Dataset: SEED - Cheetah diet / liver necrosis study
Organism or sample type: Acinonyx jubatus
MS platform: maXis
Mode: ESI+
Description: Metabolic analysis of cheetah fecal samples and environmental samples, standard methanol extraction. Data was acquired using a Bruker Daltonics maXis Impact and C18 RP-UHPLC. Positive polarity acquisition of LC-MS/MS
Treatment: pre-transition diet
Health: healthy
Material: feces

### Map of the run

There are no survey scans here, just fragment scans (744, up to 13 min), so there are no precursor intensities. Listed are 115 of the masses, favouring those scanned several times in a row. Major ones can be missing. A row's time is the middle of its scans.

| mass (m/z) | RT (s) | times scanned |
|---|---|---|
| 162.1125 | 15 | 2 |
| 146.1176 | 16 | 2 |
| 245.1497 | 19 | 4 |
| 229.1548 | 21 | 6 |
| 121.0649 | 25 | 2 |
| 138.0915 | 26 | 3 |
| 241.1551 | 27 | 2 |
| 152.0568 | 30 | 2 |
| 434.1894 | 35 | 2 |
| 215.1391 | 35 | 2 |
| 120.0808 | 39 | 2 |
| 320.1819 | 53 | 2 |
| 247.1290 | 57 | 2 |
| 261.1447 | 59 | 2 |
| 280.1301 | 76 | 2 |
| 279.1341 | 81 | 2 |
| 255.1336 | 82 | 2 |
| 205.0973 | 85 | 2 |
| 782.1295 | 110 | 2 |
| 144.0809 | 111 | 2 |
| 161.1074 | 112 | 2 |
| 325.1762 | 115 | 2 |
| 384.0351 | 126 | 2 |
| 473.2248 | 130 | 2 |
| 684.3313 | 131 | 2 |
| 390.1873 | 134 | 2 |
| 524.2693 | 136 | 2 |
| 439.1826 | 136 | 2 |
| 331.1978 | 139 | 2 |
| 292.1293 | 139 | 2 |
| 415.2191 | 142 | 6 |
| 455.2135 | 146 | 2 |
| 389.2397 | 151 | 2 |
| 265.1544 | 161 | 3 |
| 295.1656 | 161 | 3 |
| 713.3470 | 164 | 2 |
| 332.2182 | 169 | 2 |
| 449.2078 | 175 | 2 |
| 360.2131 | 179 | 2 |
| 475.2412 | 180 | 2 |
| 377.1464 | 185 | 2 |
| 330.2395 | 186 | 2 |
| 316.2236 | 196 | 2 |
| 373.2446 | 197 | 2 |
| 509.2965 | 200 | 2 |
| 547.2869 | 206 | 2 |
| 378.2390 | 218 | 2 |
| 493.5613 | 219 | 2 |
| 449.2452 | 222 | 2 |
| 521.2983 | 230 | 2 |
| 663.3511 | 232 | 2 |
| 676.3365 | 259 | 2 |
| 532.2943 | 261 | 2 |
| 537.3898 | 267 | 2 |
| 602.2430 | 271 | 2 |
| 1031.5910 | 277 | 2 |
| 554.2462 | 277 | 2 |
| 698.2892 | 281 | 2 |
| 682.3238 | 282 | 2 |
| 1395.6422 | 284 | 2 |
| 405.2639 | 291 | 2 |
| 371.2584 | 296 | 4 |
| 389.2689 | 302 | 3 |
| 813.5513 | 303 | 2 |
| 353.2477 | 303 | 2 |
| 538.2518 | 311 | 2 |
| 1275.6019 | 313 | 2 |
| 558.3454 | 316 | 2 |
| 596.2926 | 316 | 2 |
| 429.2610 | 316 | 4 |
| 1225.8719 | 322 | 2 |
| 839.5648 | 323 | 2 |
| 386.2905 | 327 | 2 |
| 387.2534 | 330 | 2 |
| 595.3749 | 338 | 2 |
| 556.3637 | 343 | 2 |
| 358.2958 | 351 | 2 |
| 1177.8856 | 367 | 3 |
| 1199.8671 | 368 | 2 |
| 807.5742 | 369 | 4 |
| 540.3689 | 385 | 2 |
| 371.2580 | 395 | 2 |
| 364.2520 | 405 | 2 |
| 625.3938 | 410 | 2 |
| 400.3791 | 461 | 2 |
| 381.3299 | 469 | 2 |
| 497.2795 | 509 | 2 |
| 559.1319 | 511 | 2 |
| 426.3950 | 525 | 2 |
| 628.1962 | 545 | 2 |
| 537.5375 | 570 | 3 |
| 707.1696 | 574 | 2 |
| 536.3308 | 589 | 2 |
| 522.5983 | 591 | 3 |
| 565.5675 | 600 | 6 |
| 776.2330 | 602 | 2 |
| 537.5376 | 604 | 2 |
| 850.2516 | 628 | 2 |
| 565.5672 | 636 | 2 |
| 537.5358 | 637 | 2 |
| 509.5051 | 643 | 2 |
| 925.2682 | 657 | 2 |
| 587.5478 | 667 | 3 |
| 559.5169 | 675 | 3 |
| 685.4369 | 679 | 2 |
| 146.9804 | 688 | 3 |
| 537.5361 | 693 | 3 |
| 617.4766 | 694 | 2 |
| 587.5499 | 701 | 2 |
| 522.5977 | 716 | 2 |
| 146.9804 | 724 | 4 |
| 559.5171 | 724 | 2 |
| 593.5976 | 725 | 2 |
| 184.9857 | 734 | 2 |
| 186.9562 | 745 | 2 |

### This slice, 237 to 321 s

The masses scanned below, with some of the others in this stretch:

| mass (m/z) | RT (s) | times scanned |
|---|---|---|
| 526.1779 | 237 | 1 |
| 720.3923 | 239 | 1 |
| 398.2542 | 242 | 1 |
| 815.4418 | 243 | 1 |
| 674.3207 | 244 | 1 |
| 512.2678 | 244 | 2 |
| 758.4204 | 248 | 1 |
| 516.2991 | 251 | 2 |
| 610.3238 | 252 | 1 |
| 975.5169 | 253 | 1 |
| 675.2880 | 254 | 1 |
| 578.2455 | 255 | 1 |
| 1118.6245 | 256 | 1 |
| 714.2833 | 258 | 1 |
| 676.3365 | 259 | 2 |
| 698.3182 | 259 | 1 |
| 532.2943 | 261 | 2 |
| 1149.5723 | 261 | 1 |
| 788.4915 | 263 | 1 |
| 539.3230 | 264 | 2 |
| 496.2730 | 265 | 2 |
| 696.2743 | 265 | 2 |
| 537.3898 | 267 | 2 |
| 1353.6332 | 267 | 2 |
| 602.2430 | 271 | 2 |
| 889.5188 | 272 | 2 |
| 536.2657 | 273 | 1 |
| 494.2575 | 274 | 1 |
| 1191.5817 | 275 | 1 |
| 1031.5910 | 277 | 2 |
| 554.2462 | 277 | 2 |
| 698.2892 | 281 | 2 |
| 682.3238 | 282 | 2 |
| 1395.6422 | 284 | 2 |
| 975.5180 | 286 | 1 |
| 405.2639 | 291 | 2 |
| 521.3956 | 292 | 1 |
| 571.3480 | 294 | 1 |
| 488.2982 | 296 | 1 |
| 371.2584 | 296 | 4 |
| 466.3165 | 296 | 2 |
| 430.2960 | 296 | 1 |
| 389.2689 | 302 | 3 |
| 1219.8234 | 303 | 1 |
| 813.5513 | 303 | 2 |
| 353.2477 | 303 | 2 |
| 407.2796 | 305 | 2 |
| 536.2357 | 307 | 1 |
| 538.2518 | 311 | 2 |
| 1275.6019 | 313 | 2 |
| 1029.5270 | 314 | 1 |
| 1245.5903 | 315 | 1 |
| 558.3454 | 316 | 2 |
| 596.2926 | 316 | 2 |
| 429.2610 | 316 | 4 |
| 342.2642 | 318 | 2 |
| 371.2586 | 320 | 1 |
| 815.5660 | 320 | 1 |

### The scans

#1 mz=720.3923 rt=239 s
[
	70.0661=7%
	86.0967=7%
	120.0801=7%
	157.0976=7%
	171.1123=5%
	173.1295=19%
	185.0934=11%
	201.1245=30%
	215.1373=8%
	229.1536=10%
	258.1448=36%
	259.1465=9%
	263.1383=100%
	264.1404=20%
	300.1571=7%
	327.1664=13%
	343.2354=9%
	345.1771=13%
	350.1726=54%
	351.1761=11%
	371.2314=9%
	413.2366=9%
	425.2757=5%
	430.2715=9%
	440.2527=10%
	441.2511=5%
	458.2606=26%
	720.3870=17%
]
Ion C34H54N7O10+, likely [M+H]+ of C34H53N7O10; structure open. Likely class: Polypeptides.
Peaks: m/z 70.0661 C4H8N+ | m/z 86.0967 C5H12N+ | m/z 120.0801 C8H10N+ | m/z 157.0976 C7H13N2O2+ | m/z 171.1123 C8H15N2O2+ | m/z 173.1295 C8H17N2O2+ | m/z 201.1245 C9H17N2O3+ | m/z 258.1448 C11H20N3O4+ | m/z 300.1571 C14H18N7O+ | m/z 327.1664 C14H23N4O5+ | m/z 345.1771 C14H25N4O6+ | m/z 350.1726 C18H20N7O+ | m/z 413.2366 C14H33N6O8+ | m/z 458.2606 C20H36N5O7+ | m/z 720.3870 C34H54N7O10+ (precursor)

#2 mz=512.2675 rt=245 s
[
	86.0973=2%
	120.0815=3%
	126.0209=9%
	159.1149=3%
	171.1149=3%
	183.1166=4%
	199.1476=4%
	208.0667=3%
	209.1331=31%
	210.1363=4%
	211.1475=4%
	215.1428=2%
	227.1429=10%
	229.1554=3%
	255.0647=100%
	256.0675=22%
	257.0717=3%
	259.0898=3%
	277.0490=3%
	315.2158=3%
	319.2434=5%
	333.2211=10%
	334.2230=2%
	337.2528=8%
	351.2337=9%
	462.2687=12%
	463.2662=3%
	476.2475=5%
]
Ion formula C26H42NO7S+; adduct and structure open. Likely class: Steroids and steroid derivatives.
Peaks: m/z 209.1331 C16H17+ | m/z 227.1429 C16H19O+ | m/z 255.0647 C15H11O4+ | m/z 333.2211 C24H29O+ | m/z 337.2528 C24H33O+ | m/z 476.2475 C26H38NO5S+ (2 H2O lost)

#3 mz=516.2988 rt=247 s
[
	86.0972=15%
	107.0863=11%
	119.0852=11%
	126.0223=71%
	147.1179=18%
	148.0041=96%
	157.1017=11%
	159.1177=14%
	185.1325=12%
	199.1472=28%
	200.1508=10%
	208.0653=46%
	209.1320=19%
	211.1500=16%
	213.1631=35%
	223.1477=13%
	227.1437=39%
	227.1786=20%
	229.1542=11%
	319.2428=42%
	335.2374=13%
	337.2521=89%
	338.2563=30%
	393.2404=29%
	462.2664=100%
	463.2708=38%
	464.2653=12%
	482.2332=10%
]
Ion C26H46NO7S+, likely [M+H]+ of C26H45NO7S; structure open.
Peaks: m/z 86.0972 C5H12N+ | m/z 107.0863 C8H11+ | m/z 119.0852 C9H11+ | m/z 126.0223 C2H8NO3S+ | m/z 147.1179 C11H15+ | m/z 157.1017 C12H13+ | m/z 159.1177 C12H15+ | m/z 185.1325 C14H17+ | m/z 209.1320 C16H17+ | m/z 213.1631 C16H21+ | m/z 223.1477 C17H19+ | m/z 227.1437 C16H19O+ | m/z 319.2428 C24H31+ | m/z 335.2374 C24H31O+ | m/z 337.2521 C24H33O+ | m/z 462.2664 C26H40NO4S+ (3 H2O lost)
Chance of each structure for C26H45NO7S [M+H]+: CC(CCC(=O)NCCS(=O)(=O)O)C1CCC2C3(O)CCC4CC(O)CCC4(C)C3CC(O)C12C, p=0.06 | Taurocholic acid, CC(CCC(=O)NCCS(=O)(=O)O)C1CCC2C3C(O)CC4CC(O)CCC4(C)C3CC(O)C12C, p=0.05 | not listed, p=0.89

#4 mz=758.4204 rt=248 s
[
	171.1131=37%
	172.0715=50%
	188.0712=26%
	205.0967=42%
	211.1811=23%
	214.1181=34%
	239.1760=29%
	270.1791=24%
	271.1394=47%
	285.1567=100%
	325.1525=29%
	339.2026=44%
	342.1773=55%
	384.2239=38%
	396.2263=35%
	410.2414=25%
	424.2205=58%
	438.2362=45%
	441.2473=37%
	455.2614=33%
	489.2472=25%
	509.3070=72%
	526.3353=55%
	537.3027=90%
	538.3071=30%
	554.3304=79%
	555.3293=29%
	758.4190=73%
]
Ion C36H56N9O9+, likely [M+H]+ of C36H55N9O9; structure open. Likely class: Polypeptides.
Peaks: m/z 171.1131 C8H15N2O2+ | m/z 172.0715 C6H10N3O3+ | m/z 188.0712 C11H10NO2+ | m/z 205.0967 C11H13N2O2+ | m/z 211.1811 C12H23N2O+ | m/z 214.1181 C9H16N3O3+ | m/z 239.1760 C13H23N2O2+ | m/z 270.1791 C9H20N9O+ | m/z 325.1525 C15H17N8O+ | m/z 342.1773 C14H24N5O5+ | m/z 396.2263 C19H26N9O+ | m/z 455.2614 C20H35N6O6+ | m/z 526.3353 C24H44N7O6+ | m/z 537.3027 C25H41N6O7+ | m/z 554.3304 C25H44N7O7+ | m/z 758.4190 C36H56N9O9+ (precursor)

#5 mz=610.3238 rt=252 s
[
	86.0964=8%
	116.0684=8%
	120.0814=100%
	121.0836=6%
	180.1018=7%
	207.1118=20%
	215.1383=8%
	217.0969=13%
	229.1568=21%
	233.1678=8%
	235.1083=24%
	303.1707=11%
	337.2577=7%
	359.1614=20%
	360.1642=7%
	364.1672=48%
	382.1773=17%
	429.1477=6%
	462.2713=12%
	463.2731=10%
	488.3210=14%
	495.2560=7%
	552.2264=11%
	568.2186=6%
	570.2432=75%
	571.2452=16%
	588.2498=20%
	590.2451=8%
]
Ion formula probably C32H44N5O7+.
Peaks: m/z 86.0964 C5H12N+ | m/z 120.0814 C8H10N+ | m/z 180.1018 C10H14NO2+ | m/z 207.1118 C9H13N5O+• | m/z 215.1383 C10H19N2O3+ | m/z 217.0969 C12H13N2O2+ | m/z 229.1568 C14H19N3+• | m/z 235.1083 C12H15N2O3+ | m/z 303.1707 C17H23N2O3+ | m/z 359.1614 C19H23N2O5+ | m/z 364.1672 C23H24O4+• | m/z 382.1773 C21H24N3O4+ | m/z 462.2713 C23H36N5O5+ (C9H8O2 lost)
Chance of each structure for C32H43N5O7 [M+H]+: CC(C)CC(NC(=O)C(Cc1ccccc1)NC(=O)C(CO)NC(=O)C(N)Cc1ccccc1)C(=O)N1CCCC1C(=O)O (in silico), p=0.12 | not listed, p=0.88

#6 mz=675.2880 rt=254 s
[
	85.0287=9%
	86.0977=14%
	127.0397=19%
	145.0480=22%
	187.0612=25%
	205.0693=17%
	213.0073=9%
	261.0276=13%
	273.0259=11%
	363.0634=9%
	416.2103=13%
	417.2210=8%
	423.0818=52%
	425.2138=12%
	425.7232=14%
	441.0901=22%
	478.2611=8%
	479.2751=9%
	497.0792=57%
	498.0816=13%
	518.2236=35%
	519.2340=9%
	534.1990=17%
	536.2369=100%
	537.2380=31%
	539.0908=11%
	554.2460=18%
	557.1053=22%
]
By mass alone: 85.0287 C4H5O2+.

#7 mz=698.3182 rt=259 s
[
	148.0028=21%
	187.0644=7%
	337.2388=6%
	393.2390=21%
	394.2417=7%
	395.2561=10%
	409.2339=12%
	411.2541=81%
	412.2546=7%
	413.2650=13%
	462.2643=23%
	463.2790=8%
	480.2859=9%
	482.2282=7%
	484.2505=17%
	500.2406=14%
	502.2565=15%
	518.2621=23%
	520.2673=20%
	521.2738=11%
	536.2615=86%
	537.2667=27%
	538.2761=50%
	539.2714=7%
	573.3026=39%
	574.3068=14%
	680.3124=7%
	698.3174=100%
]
Ion C32H53NNaO12S+, likely [M+Na]+ of C32H53NO12S; structure open. Likely class: Steroids and steroid derivatives.
Peaks: m/z 395.2561 C24H36NaO3+ | m/z 411.2541 C21H40NaO4S+ | m/z 484.2505 C26H39NNaO4S+ | m/z 518.2621 C21H44NO11S+ (C11H9NaO lost) | m/z 573.3026 C30H46NaO9+ (C2H7NO3S lost) | m/z 698.3174 C32H53NNaO12S+ (precursor)

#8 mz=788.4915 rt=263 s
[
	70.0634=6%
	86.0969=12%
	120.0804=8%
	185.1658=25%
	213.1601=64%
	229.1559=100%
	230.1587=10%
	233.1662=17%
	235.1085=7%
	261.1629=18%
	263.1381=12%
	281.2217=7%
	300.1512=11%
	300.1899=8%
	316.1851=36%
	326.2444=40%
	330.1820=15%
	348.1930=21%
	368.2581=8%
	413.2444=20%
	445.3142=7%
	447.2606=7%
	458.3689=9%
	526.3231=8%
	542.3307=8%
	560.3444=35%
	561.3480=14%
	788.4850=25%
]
Ion C40H66N7O9+, likely [M+H]+ of C40H65N7O9; structure open. Likely class: Polypeptides.
Peaks: m/z 86.0969 C5H12N+ | m/z 120.0804 C8H10N+ | m/z 185.1658 C10H21N2O+ | m/z 213.1601 C11H21N2O2+ | m/z 235.1085 C12H15N2O3+ | m/z 263.1381 C12H17N5O2+• | m/z 300.1512 C8H22N5O7+ | m/z 316.1851 C12H24N6O4+• | m/z 326.2444 C17H32N3O3+ | m/z 330.1820 C18H24N3O3+ | m/z 368.2581 C24H34NO2+ | m/z 445.3142 C20H41N6O5+ | m/z 526.3231 C25H44N5O7+ | m/z 542.3307 C24H44N7O7+ | m/z 560.3444 C29H46N5O6+ | m/z 788.4850 C40H66N7O9+ (precursor)

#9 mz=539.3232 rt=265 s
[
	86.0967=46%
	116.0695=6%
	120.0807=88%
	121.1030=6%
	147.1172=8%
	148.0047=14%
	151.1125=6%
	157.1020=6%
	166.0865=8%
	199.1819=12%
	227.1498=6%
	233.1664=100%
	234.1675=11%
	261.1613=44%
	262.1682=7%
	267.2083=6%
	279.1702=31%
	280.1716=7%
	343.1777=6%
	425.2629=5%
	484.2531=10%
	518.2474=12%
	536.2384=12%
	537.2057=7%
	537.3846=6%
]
By mass alone: 166.0865 C9H12NO2+, 147.1172 C11H15+, 120.0807 C8H10N+, 86.0967 C5H12N+. Commonly read as 120.0807 (phenylalanine immonium), 86.0967 (leucine or isoleucine immonium), though other structures fit.

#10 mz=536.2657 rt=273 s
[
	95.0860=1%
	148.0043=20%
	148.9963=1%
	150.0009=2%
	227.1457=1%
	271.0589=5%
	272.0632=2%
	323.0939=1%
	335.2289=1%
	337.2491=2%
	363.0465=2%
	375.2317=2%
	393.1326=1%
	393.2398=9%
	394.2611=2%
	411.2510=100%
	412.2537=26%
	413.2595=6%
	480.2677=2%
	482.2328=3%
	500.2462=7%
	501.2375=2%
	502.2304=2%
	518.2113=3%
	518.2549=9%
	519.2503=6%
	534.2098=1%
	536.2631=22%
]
C26H43NO7S, [M+Na]+, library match (level 2). SMILES CC(CCC(=O)NCCS(=O)(=O)O)C1CCC2C3C(O)CC4CC(=O)CCC4(C)C3CC(O)C12C.
Peaks: m/z 148.0043 C2H7NNaO3S+ | m/z 411.2510 C24H36NaO4+ (C2H7NO3S lost) | m/z 518.2549 C26H41NNaO6S+ (H2O lost) | m/z 536.2631 C26H43NNaO7S+ (precursor)

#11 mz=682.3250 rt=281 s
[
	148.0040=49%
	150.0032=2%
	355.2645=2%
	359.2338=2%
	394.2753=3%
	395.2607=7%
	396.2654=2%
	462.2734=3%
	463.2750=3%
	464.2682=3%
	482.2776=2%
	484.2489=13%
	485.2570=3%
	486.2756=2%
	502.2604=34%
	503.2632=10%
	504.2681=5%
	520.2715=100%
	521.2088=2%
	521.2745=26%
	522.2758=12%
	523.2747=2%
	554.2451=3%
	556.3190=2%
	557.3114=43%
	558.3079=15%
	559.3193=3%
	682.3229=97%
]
Ion C32H53NNaO11S+, likely [M+Na]+ of C32H53NO11S; structure open. Likely class: Steroids and steroid derivatives.
Peaks: m/z 484.2489 C26H39NNaO4S+ (C6H14O7 lost) | m/z 502.2604 C26H41NNaO5S+ (C6H12O6 lost) | m/z 520.2715 C26H43NNaO6S+ (C6H10O5 lost) | m/z 557.3114 C27H50NaO8S+ (C5H3NO3 lost) | m/z 682.3229 C32H53NNaO11S+ (precursor)
Chance of each structure for C32H53NO11S [M+Na]+: CC(CCC(=O)NCCS(=O)(=O)O)C1CCC2C3C(=O)CC4CC(OC5OC(CO)C(O)C(O)C5O)CCC4(C)C3CCC12C (in silico), p=0.14 | CC(CCC(=O)NCCS(=O)(=O)O)C1CCC2C3C(OC4OC(CO)C(O)C(O)C4O)CC4CC(=O)CCC4(C)C3CCC12C (in silico), p=0.04 | not listed, p=0.82

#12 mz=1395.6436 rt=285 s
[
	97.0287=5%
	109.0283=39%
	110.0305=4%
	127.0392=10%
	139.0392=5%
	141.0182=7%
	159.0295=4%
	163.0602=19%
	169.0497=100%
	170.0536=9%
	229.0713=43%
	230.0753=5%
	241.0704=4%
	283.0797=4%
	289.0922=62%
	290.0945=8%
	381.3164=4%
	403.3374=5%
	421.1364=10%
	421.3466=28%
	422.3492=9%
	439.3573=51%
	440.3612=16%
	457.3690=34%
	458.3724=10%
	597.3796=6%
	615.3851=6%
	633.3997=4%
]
By mass alone: 169.0497 C8H9O4+, 163.0602 C6H11O5+, 141.0182 C6H5O4+, 139.0392 C7H7O3+, 127.0392 C6H7O3+, 109.0283 C6H5O2+. Commonly read as 163.0602 (hexose oxonium), though other structures fit.

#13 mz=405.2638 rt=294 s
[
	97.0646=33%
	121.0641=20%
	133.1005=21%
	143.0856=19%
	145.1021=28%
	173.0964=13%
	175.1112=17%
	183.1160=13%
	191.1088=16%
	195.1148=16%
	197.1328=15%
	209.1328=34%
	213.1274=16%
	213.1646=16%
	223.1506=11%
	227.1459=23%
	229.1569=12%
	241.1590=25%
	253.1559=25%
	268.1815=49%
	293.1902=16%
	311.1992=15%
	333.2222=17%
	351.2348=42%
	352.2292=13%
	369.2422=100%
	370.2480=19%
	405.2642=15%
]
Tentatively 7alpha,12alpha-dihydroxy-3-oxochol-4-en-24-oate, CC(CCC(=O)O)C1CCC2C3C(O)CC4=CC(=O)CCC4(C)C3CC(O)C12C or a related isomer (C24H36O5, [M+H]+).
Peaks: m/z 97.0646 C6H9O+ | m/z 121.0641 C8H9O+ | m/z 133.1005 C10H13+ | m/z 143.0856 C11H11+ | m/z 145.1021 C11H13+ | m/z 173.0964 C12H13O+ | m/z 175.1112 C12H15O+ | m/z 197.1328 C15H17+ | m/z 209.1328 C16H17+ | m/z 213.1274 C15H17O+ (C9H20O4 lost) | m/z 213.1646 C16H21+ (C8H16O5 lost) | m/z 241.1590 C17H21O+ (C7H16O4 lost) | m/z 268.1815 C19H24O+• | m/z 293.1902 C21H25O+ | m/z 333.2222 C24H29O+ | m/z 369.2422 C24H33O3+ (2 H2O lost) | m/z 405.2642 C24H37O5+ (precursor)
Chance of each structure for C24H36O5 [M+H]+: 7alpha,12alpha-dihydroxy-3-oxochol-4-en-24-oate, CC(CCC(=O)O)C1CCC2C3C(O)CC4=CC(=O)CCC4(C)C3CC(O)C12C, p=0.36 | 3alpha,12alpha-Dihydroxy-6-oxo-5beta-chol-7-en-24-oic Acid, CC(CCC(=O)O)C1CCC2C3=CC(=O)C4CC(O)CCC4(C)C3CC(O)C21C, p=0.12 | not listed, p=0.52

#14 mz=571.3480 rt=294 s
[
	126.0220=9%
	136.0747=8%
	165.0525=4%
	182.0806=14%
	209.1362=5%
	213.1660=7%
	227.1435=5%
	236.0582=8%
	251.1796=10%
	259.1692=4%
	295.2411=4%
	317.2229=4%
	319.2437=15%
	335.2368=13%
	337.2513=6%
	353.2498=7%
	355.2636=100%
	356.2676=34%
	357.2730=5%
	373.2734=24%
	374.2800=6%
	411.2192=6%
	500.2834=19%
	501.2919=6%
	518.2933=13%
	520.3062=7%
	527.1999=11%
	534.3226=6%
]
Ion C30H51O10+, likely [M+H]+ of C30H50O10; structure open. Some main peaks are unassigned, so the spectrum may be mixed.

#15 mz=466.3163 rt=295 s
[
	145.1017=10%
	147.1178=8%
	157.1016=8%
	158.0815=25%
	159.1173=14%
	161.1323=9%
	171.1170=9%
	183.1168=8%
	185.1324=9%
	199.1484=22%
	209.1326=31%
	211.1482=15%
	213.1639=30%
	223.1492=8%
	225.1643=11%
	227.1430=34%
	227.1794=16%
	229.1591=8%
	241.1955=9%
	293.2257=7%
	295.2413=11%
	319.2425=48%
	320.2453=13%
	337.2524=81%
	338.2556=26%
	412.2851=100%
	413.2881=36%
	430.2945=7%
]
C26H43NO6, seen as [M+H]+. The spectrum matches glycocholic acid, CC(CCC(O)=NCC(=O)O)C1CCC2C3C(O)CC4CC(O)CCC4(C)C3CC(O)C12C (MSI level 2).
Peaks: m/z 145.1017 C11H13+ | m/z 147.1178 C11H15+ | m/z 157.1016 C12H13+ | m/z 158.0815 C7H12NO3+ from *C(C)CCC(O)=NCC(=O)O | m/z 159.1173 C12H15+ | m/z 161.1323 C12H17+ | m/z 171.1170 C13H15+ | m/z 183.1168 C14H15+ | m/z 185.1324 C14H17+ | m/z 199.1484 C15H19+ | m/z 209.1326 C16H17+ | m/z 211.1482 C16H19+ | m/z 213.1639 C16H21+ | m/z 223.1492 C17H19+ | m/z 225.1643 C17H21+ | m/z 227.1430 C16H19O+ | m/z 227.1794 C17H23+ | m/z 229.1591 C16H21O+ | m/z 241.1955 C18H25+ | m/z 319.2425 C24H31+ | m/z 337.2524 C24H33O+ | m/z 412.2851 C26H38NO3+ (3 H2O lost)

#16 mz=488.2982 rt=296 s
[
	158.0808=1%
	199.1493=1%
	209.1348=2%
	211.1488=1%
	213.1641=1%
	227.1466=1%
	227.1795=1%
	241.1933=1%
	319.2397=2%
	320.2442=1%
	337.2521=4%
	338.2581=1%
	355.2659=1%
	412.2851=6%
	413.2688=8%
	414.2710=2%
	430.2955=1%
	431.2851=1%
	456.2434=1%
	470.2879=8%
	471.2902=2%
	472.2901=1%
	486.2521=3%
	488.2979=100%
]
Appears at about the same time as scan 15, and the two masses fit one molecule, C26H43NO6, as [M+H]+ there and [M+Na]+ here. Tentatively glycocholic acid, CC(CCC(=O)NCC(=O)O)C1CCC2C3C(O)CC4CC(O)CCC4(C)C3CC(O)C12C (C26H43NO6, [M+Na]+). Likely class: Steroids and steroid derivatives.
Peaks: m/z 158.0808 C7H12NO3+ | m/z 199.1493 C15H19+ | m/z 211.1488 C16H19+ | m/z 213.1641 C16H21+ | m/z 227.1795 C17H23+ | m/z 337.2521 C24H33O+ | m/z 412.2851 C26H38NO3+ | m/z 413.2688 C26H37O4+ | m/z 430.2955 C26H40NO4+ | m/z 470.2879 C26H41NNaO5+ (H2O lost) | m/z 488.2979 C26H43NNaO6+ (precursor)
Chance of each structure for C26H43NO6 [M+Na]+: glycocholic acid, CC(CCC(=O)NCC(=O)O)C1CCC2C3C(O)CC4CC(O)CCC4(C)C3CC(O)C12C, p=0.63 | CC(CCC(=O)NCC(=O)O)C1CCC2C3(O)CCC4CC(O)CCC4(C)C3CC(O)C12C, p=0.04 | not listed, p=0.33

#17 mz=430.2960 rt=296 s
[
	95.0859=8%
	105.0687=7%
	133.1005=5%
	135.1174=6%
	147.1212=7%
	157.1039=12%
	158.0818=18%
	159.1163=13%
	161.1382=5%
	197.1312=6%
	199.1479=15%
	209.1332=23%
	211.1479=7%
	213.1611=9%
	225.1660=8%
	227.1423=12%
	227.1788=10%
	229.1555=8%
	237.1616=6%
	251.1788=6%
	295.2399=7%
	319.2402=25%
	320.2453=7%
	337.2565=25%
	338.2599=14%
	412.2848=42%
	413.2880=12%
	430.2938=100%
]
Comes out with scan 15, and together they fit one molecule, C26H43NO6, as [M+H]+ there and [M+H-2H2O]+ here. [M+H-2H2O]+ of C26H43NO6, probably glycocholic acid, CC(CCC(=O)NCC(=O)O)C1CCC2C3C(O)CC4CC(O)CCC4(C)C3CC(O)C12C. Likely class: Steroids and steroid derivatives.
Peaks: m/z 95.0859 C7H11+ | m/z 133.1005 C10H13+ | m/z 135.1174 C10H15+ | m/z 158.0818 C7H12NO3+ from *C(C)CCC(=O)NCC(=O)O | m/z 159.1163 C12H15+ | m/z 199.1479 C15H19+ | m/z 209.1332 C16H17+ | m/z 211.1479 C16H19+ | m/z 227.1423 C16H19O+ | m/z 227.1788 C17H23+ | m/z 251.1788 C19H23+ (C7H17NO4 lost) | m/z 338.2599 C24H34O+• | m/z 412.2848 C26H38NO3+ (H2O lost) | m/z 430.2938 C26H40NO4+ (precursor)
Chance of each structure for C26H43NO6 [M+H-2H2O]+: glycocholic acid, CC(CCC(=O)NCC(=O)O)C1CCC2C3C(O)CC4CC(O)CCC4(C)C3CC(O)C12C, p=0.81 | not listed, p=0.19

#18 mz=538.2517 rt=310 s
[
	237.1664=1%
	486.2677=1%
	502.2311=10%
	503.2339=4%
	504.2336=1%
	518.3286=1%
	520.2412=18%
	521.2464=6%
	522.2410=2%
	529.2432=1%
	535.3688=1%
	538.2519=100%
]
Ion formula probably C30H34F2N3O4+. A better scan would help confirm this.
Peaks: m/z 502.2311 C30H30F2N3O2+ (2 H2O lost) | m/z 520.2412 C30H32F2N3O3+ (H2O lost) | m/z 538.2519 C30H34F2N3O4+ (precursor)
Chance of each structure for C30H33F2N3O4 [M+H]+: CC(C)(O)c1ccc(CN2CCC(c3ccc4ncc(C5CCC(=O)NC5=O)cc4c3F)C(C)(O)C2)cc1F, p=0.18 | Cc1cccc(C(F)F)c1Oc1ccc(C(C)(C)O)cc1-c1cn(C)c(=O)c2[nH]c(C(=O)NC(C)(C)C)cc12, p=0.07 | Cc1cc(F)cc(C)c1Oc1ccc(C(C)(O)CF)cc1-c1cn(C)c(=O)c2[nH]c(C(=O)NC(C)(C)C)cc12, p=0.03 | not listed, p=0.72

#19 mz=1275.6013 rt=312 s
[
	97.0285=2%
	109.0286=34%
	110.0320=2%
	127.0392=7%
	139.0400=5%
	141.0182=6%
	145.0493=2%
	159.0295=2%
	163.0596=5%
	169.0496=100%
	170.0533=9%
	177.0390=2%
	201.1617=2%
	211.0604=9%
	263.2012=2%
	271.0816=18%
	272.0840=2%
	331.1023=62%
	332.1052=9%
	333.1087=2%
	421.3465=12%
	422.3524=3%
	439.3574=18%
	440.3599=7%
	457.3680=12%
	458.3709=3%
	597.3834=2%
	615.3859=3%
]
Likely Soyasaponin Af, CC(=O)OCC1OC(OC2C(O)COC(OC3C(O)C(C)(C)CC4C5=CCC6C7(C)CCC(OC8OC(C(=O)O)C(O)C(O)C8OC8OC(CO)C(O)C(O)C8O)C(C)(CO)C7CCC6(C)C5(C)CCC43C)C2O)C(OC(C)=O)C(OC(C)=O)C1OC(C)=O or a close isomer (C61H94O28, [M+H]+).
Peaks: m/z 109.0286 C6H5O2+ | m/z 127.0392 C6H7O3+ | m/z 139.0400 C7H7O3+ | m/z 141.0182 C6H5O4+ | m/z 163.0596 C6H11O5+ | m/z 169.0496 C8H9O4+ | m/z 211.0604 C10H11O5+ | m/z 271.0816 C12H15O7+ | m/z 331.1023 C14H19O9+ | m/z 421.3465 C30H45O+ | m/z 439.3574 C30H47O2+ | m/z 457.3680 C30H49O3+

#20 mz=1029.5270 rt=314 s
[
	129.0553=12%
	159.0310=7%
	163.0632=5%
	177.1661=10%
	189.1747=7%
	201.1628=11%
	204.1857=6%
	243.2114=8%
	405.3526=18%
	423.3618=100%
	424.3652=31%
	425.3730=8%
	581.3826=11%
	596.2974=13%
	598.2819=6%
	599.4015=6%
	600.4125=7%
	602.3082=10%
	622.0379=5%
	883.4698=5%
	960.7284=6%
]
Likely Pisumsaponin I, CC1OC(OC2C(OC3C(OC4CCC5(C)C(CCC6(C)C5CC=C5C7CC(C)(C)CC(OC(=O)CC(=O)O)C7(C)CCC56C)C4(C)CO)OC(C(=O)O)C(O)C3O)OC(CO)C(O)C2O)C(O)C(O)C1O or a close isomer (C51H80O21, [M+H]+). Likely class: Prenol lipids.
Peaks: m/z 129.0553 C6H9O3+ | m/z 243.2114 C18H27+ | m/z 405.3526 C30H45+ | m/z 423.3618 C30H47O+ | m/z 581.3826 C36H53O6+ | m/z 596.2974 C34H44O9+• | m/z 599.4015 C29H59O12+ | m/z 602.3082 C33H46O10+• | m/z 883.4698 C45H71O17+ (C6H10O4 lost)

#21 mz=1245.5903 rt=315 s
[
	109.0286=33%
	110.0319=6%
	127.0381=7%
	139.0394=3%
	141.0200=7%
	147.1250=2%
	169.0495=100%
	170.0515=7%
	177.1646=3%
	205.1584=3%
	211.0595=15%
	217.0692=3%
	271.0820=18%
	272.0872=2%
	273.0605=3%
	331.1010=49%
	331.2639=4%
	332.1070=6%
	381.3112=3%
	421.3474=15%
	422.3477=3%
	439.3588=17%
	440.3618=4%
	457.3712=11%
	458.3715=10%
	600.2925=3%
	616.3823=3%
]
Tentatively Soyasaponin Ah, CC(=O)OCC1OC(OC2C(O)COC(OC3C(O)C(C)(C)CC4C5=CCC6C7(C)CCC(OC8OC(C(=O)O)C(O)C(O)C8OC8OCC(O)C(O)C8O)C(C)(CO)C7CCC6(C)C5(C)CCC43C)C2O)C(OC(C)=O)C(OC(C)=O)C1OC(C)=O or a related isomer (C60H92O27, [M+H]+). Likely class: Prenol lipids.
Peaks: m/z 109.0286 C6H5O2+ | m/z 127.0381 C6H7O3+ | m/z 169.0495 C8H9O4+ | m/z 211.0595 C10H11O5+ | m/z 271.0820 C12H15O7+ | m/z 421.3474 C30H45O+ | m/z 439.3588 C30H47O2+

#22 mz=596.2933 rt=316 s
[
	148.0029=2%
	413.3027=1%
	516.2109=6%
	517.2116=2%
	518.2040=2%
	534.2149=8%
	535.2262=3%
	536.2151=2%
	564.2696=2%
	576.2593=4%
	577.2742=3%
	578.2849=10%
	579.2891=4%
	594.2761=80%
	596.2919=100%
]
Ion formula probably C26H46NO14+. A better scan would help confirm this.

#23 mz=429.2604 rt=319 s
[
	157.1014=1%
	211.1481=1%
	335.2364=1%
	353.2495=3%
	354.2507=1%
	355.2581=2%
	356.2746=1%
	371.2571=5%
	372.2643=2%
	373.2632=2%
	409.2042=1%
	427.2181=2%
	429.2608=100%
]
Tentatively 7-Ketodeoxycholic acid, CC(CCC(=O)O)C1CCC2C3C(=O)CC4CC(O)CCC4(C)C3CC(O)C12C (C24H38O5, [M+Na]+).

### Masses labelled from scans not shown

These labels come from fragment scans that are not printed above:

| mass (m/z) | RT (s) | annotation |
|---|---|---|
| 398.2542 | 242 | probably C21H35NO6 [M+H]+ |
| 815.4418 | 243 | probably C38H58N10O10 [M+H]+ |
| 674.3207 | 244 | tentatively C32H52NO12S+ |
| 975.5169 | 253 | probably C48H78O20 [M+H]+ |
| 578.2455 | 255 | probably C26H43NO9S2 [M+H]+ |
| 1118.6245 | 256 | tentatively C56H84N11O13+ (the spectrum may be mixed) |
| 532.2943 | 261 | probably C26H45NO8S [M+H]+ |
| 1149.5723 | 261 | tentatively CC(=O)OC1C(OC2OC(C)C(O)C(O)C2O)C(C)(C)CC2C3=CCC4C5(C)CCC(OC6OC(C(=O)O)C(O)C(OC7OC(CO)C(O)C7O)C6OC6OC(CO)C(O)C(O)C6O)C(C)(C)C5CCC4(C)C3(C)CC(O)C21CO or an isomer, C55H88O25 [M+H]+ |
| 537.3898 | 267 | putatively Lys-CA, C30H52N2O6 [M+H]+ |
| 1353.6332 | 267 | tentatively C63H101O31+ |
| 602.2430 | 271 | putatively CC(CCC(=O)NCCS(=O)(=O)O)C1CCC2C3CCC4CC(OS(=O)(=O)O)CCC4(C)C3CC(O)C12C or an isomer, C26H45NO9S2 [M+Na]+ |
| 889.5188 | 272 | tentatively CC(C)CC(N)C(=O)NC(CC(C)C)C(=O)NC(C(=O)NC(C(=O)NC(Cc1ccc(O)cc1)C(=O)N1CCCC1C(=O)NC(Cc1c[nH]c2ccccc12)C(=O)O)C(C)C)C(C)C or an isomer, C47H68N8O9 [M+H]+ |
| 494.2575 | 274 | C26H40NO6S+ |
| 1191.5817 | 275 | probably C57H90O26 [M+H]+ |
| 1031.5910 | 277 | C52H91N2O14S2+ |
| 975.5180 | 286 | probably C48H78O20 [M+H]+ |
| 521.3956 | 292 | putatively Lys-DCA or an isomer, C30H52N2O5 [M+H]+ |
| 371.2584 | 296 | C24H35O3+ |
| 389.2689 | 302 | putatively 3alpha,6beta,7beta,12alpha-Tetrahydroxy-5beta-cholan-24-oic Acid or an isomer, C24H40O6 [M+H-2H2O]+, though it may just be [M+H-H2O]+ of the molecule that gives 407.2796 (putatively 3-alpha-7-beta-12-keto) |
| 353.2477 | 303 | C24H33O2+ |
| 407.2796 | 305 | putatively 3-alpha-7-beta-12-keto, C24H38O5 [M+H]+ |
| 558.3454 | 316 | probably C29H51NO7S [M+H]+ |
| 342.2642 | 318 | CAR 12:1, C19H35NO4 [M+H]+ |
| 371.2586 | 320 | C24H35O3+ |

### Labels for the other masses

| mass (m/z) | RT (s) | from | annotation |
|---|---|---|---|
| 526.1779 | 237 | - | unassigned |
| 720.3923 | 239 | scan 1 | probably C34H53N7O10 [M+H]+ |
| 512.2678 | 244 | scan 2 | C26H42NO7S+ |
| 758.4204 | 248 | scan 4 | probably C36H55N9O9 [M+H]+ |
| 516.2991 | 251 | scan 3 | probably C26H45NO7S [M+H]+ |
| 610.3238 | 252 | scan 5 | tentatively C32H44N5O7+ |
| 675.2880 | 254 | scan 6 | unassigned |
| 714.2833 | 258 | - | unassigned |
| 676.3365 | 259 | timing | probably [M+H]+ of the molecule that gives 698.3182 (C32H53NO12S) |
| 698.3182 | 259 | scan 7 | probably C32H53NO12S [M+Na]+ |
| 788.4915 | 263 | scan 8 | probably C40H65N7O9 [M+H]+ |
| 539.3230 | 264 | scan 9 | unassigned |
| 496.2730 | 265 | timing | probably [M+H-2H2O]+ of the molecule that gives 532.2943 (C26H45NO8S) |
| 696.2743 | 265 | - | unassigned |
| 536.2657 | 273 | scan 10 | putatively CC(CCC(=O)NCCS(=O)(=O)O)C1CCC2C3C(O)CC4CC(=O)CCC4(C)C3CC(O)C12C, C26H43NO7S [M+Na]+ |
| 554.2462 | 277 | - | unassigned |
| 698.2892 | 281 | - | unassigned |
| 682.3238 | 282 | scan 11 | probably C32H53NO11S [M+Na]+ |
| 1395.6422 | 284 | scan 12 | unassigned |
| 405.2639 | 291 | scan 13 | tentatively 7alpha,12alpha-dihydroxy-3-oxochol-4-en-24-oate or an isomer, C24H36O5 [M+H]+ |
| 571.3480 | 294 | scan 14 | probably C30H50O10 [M+H]+ (the spectrum may be mixed) |
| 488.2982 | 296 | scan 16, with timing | probably [M+Na]+ of the molecule that gives 466.3165 (putatively glycocholic acid) |
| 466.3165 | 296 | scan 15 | putatively glycocholic acid, C26H43NO6 [M+H]+ |
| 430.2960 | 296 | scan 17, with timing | probably [M+H-2H2O]+ of the molecule that gives 466.3165 (putatively glycocholic acid) |
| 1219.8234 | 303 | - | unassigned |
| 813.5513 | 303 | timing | probably [2M+H]+ of the molecule that gives 407.2796 (putatively 3-alpha-7-beta-12-keto) |
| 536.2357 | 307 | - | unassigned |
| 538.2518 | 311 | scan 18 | tentatively C30H34F2N3O4+ |
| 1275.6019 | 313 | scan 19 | likely Soyasaponin Af or an isomer, C61H94O28 [M+H]+ |
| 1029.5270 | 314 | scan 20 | likely Pisumsaponin I or an isomer, C51H80O21 [M+H]+ |
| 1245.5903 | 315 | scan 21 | tentatively Soyasaponin Ah or an isomer, C60H92O27 [M+H]+ |
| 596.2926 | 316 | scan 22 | tentatively C26H46NO14+ |
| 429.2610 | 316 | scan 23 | tentatively 7-Ketodeoxycholic acid, C24H38O5 [M+Na]+ |
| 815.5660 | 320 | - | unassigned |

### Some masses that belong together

- At 259 s, 2 masses probably come from one molecule, C32H53NO12S: 698.3182 [M+Na]+ and 676.3365 [M+H]+.
- At 261 s, 2 masses probably come from one molecule, C26H45NO8S: 532.2943 [M+H]+ and 496.2730 [M+H-2H2O]+.
- At 296 s, 3 masses probably come from one molecule, putatively glycocholic acid (C26H43NO6): 466.3165 [M+H]+, 488.2982 [M+Na]+ and 430.2960 [M+H-2H2O]+.
- At 305 s, 2 masses probably come from one molecule, putatively 3-alpha-7-beta-12-keto (C24H38O5): 407.2796 [M+H]+ and 813.5513 [2M+H]+.